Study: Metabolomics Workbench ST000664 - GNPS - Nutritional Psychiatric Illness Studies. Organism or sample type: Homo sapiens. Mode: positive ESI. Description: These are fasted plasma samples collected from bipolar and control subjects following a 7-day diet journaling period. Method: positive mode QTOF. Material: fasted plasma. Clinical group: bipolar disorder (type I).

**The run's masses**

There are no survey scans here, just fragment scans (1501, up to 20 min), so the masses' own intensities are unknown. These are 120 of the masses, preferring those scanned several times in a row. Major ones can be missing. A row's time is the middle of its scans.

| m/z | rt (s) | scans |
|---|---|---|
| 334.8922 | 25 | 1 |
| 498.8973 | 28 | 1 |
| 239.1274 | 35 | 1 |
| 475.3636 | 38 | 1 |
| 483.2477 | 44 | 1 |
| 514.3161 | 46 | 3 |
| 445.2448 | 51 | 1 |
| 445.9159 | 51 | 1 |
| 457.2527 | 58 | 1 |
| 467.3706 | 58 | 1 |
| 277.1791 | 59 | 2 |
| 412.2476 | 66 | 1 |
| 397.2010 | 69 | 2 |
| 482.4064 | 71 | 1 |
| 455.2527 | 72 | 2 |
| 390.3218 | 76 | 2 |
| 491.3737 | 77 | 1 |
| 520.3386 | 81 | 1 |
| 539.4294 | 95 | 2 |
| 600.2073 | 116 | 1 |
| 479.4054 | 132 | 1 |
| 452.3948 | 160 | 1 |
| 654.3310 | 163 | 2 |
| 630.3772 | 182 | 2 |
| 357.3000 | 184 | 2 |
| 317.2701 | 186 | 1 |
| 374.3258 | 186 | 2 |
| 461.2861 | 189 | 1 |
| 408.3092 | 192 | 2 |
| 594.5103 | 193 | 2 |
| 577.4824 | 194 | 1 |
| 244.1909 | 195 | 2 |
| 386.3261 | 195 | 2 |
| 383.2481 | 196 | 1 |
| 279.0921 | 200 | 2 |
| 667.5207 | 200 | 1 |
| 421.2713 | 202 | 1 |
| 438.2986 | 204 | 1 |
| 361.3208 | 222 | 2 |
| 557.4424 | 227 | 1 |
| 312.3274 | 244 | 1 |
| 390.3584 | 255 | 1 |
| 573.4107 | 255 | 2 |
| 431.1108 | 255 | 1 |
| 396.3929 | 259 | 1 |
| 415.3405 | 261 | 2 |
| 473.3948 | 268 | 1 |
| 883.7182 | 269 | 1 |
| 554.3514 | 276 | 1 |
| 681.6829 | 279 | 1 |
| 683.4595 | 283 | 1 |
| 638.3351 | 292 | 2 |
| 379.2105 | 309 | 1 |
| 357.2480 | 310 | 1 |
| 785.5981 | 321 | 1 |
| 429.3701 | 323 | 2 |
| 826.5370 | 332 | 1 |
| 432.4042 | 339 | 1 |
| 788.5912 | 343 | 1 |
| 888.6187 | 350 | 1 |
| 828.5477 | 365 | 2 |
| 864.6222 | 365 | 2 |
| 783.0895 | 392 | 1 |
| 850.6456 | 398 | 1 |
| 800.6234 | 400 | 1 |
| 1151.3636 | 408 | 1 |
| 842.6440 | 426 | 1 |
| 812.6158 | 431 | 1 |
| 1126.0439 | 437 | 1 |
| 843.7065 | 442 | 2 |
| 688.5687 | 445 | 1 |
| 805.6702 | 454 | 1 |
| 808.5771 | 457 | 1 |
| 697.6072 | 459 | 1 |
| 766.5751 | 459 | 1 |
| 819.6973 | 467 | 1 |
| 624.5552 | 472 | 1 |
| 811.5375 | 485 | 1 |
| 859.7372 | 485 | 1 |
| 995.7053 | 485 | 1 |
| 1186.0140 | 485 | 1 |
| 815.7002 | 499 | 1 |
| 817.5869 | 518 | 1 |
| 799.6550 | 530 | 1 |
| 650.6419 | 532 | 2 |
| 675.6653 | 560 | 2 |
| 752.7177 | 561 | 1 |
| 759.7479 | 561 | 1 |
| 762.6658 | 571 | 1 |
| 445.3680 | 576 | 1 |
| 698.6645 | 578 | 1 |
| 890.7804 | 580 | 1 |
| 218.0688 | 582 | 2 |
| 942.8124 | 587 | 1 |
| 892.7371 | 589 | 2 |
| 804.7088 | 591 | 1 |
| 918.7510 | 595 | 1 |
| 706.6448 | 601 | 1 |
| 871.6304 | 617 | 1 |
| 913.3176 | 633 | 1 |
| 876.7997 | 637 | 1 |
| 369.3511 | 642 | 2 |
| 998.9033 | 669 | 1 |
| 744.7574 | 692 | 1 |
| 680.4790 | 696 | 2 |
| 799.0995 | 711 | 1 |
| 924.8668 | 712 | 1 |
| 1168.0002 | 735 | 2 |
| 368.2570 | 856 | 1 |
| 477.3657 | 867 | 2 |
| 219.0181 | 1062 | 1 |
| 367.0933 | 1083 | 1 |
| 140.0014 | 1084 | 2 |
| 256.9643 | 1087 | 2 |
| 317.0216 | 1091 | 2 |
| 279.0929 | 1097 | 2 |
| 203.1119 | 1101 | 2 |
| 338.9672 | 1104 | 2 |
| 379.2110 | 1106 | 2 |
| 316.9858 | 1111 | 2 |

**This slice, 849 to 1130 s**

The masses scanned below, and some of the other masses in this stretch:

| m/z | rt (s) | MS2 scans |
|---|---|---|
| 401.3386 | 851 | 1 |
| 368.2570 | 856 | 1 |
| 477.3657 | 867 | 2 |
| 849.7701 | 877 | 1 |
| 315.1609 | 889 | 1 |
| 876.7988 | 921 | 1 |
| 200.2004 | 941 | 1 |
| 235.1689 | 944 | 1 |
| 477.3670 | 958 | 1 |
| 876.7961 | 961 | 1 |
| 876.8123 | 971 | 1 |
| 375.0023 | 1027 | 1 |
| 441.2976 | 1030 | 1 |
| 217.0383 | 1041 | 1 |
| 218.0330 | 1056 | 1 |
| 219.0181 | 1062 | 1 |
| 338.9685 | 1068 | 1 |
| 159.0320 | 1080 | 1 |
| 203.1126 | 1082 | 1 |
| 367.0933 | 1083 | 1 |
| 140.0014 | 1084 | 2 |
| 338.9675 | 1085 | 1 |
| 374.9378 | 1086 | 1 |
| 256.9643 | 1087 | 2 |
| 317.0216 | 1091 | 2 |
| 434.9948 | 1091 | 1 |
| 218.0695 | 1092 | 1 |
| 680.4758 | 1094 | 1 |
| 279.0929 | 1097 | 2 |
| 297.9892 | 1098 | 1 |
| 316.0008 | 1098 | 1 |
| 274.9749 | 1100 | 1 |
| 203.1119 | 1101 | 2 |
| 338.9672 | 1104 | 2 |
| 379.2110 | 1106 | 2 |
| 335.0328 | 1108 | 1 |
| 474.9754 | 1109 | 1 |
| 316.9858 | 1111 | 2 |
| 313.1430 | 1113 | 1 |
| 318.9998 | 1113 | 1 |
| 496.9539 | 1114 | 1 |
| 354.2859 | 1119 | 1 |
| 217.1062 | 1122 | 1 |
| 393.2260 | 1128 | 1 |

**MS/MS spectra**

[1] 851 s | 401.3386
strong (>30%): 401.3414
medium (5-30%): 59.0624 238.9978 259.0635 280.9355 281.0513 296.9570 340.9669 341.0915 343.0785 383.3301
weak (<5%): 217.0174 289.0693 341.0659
Ion formula probably C27H45O2+. A better scan would help confirm this.

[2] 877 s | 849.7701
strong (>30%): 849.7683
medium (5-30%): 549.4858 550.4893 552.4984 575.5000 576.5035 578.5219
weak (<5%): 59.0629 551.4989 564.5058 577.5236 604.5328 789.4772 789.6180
Ion formula probably C53H102NO6+. What was isolated is the M+1 isotope of that ion.

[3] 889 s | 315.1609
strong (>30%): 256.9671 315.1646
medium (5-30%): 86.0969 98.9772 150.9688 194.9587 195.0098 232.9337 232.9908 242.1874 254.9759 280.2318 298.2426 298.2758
Ion formula probably C19H24ClN2+.

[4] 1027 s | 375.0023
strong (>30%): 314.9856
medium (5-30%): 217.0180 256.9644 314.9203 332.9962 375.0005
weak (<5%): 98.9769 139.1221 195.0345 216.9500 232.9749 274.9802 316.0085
Likely inorganic or metal-containing ion.

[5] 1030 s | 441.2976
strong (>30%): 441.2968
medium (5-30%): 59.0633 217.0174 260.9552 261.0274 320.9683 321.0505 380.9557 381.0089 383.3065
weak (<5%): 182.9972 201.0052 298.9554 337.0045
Ion formula probably C26H42NaO4+. This ion alone may not settle the call.

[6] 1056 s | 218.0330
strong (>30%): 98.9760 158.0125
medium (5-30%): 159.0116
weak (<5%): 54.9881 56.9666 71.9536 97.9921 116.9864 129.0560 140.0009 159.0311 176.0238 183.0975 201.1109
Probably not a sample metabolite as such: calcium adduct ion, CaC6H12NO5+.

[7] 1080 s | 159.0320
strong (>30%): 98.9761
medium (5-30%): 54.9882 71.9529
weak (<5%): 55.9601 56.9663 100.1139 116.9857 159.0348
Likely inorganic or metal-containing ion.

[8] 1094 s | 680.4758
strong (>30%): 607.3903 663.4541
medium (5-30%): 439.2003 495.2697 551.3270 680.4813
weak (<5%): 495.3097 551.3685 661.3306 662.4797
[M+NH4]+ of C42H63O4P; probably Tris(2,4-di-tert-butylphenyl)phosphate, CC(C)(C)c1ccc(OP(=O)(Oc2ccc(C(C)(C)C)cc2C(C)(C)C)Oc2ccc(C(C)(C)C)cc2C(C)(C)C)c(C(C)(C)C)c1 or a near isomer. Class: Organic phosphoric acids and derivatives.
Assigned peaks: 680.4813 precursor; 663.4541 C42H64O4P+ (loss of NH3); 607.3903 C38H56O4P+ (loss of C4H11N); 551.3270 C34H48O4P+; 495.2697 C30H40O4P+
Structure candidates for C42H63O4P [M+NH4]+, most likely first: Tris(2,4-di-tert-butylphenyl)phosphate, CC(C)(C)c1ccc(OP(=O)(Oc2ccc(C(C)(C)C)cc2C(C)(C)C)Oc2ccc(C(C)(C)C)cc2C(C)(C)C)c(C(C)(C)C)c1 36%; tris(3,5-ditert-butylphenyl) phosphate, CC(C)(C)c1cc(OP(=O)(Oc2cc(C(C)(C)C)cc(C(C)(C)C)c2)Oc2cc(C(C)(C)C)cc(C(C)(C)C)c2)cc(C(C)(C)C)c1 4%; none of these 60%

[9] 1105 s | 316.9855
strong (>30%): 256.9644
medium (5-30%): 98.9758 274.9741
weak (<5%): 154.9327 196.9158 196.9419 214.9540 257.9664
Likely inorganic or metal-containing ion.

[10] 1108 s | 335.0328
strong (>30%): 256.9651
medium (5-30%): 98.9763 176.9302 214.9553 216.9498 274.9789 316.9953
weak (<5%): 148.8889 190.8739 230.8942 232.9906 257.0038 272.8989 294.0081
Likely inorganic or metal-containing ion.

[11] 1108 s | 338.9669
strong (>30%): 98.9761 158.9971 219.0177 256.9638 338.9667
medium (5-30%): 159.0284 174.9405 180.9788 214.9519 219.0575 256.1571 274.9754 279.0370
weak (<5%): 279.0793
Likely inorganic or metal-containing ion.

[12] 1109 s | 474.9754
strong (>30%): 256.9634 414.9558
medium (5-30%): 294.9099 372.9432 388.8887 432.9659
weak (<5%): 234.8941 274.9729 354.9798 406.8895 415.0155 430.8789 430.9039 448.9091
Likely inorganic or metal-containing ion.

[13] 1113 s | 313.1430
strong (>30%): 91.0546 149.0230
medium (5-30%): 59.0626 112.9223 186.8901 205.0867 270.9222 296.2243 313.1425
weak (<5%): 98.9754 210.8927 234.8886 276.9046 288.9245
[M+H]+ of C19H20O4; probably Benzyl butyl phthalate, CCCCOC(=O)c1ccccc1C(=O)OCc1ccccc1 or a near isomer. Class: Benzene and substituted derivatives. A better scan would help confirm this.
Assigned peaks: 313.1425 precursor; 205.0867 C12H13O3+; 149.0230 C8H5O3+; 91.0546 C7H7+

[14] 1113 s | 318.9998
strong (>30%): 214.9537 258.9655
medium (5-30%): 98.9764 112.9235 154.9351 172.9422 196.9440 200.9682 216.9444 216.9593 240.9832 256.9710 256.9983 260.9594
Likely inorganic or metal-containing ion.

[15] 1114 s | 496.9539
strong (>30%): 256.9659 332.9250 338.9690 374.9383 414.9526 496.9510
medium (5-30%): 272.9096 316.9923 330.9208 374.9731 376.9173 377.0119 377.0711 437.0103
Likely inorganic or metal-containing ion.

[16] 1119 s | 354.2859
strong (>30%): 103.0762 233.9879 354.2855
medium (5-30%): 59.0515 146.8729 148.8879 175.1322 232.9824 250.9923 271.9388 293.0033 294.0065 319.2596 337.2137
Likely formula C17H36O6 ([M+NH4]+, ion C17H40NO6+).

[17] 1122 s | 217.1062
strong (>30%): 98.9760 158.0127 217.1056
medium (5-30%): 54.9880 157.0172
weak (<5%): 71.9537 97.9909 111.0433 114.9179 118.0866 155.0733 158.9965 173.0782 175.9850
Ion formula probably C10H17O5+. This spectrum alone may not be enough to confirm it.

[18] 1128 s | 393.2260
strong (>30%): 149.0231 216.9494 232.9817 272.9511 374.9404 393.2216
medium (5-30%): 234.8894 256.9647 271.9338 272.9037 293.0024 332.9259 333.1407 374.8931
Ion formula probably C22H33O6+.

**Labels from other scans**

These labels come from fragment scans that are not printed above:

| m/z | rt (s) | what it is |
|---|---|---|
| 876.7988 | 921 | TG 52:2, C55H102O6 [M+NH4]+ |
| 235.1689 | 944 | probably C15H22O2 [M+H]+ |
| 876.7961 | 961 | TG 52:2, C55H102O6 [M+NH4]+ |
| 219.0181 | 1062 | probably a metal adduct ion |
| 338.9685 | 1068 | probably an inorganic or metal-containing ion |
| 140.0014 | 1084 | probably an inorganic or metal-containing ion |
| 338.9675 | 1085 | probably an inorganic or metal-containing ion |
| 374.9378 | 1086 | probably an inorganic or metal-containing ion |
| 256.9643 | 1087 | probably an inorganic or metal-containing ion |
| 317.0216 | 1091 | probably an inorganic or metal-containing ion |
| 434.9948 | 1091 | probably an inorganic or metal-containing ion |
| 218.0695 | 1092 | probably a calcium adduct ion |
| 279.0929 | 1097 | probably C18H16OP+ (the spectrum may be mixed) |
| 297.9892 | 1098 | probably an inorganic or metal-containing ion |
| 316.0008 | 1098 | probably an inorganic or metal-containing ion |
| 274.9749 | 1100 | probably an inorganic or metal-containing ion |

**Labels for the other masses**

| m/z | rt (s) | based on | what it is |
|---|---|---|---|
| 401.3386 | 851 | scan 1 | tentatively C27H45O2+ |
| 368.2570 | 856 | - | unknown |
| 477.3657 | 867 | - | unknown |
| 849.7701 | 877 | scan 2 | perhaps an isotope peak of C53H102NO6+ |
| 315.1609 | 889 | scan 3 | tentatively C19H24ClN2+ |
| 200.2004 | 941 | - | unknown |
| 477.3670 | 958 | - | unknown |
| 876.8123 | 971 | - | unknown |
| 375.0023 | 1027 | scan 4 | probably an inorganic or metal-containing ion |
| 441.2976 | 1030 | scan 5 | tentatively C26H42NaO4+ |
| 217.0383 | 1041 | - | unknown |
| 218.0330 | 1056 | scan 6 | probably a calcium adduct ion |
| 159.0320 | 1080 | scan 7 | probably an inorganic or metal-containing ion |
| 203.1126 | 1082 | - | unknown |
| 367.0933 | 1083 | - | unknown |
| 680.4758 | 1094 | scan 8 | likely Tris(2,4-di-tert-butylphenyl)phosphate or an isomer, C42H63O4P [M+NH4]+, usually a lab contaminant |
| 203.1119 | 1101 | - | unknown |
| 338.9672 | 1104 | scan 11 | probably an inorganic or metal-containing ion |
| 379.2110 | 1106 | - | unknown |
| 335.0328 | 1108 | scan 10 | probably an inorganic or metal-containing ion |
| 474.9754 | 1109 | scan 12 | probably an inorganic or metal-containing ion |
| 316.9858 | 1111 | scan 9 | probably an inorganic or metal-containing ion |
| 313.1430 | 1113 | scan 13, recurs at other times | likely Benzyl butyl phthalate or an isomer, C19H20O4 [M+H]+, usually a lab contaminant (perhaps background, or a peak's tail) |
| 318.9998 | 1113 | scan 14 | probably an inorganic or metal-containing ion |
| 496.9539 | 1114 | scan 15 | probably an inorganic or metal-containing ion |
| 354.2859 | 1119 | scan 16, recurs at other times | probably C17H36O6 [M+NH4]+ (perhaps background, or a peak's tail) |
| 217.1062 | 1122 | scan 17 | tentatively C10H17O5+ |
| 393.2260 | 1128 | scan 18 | tentatively C22H33O6+ |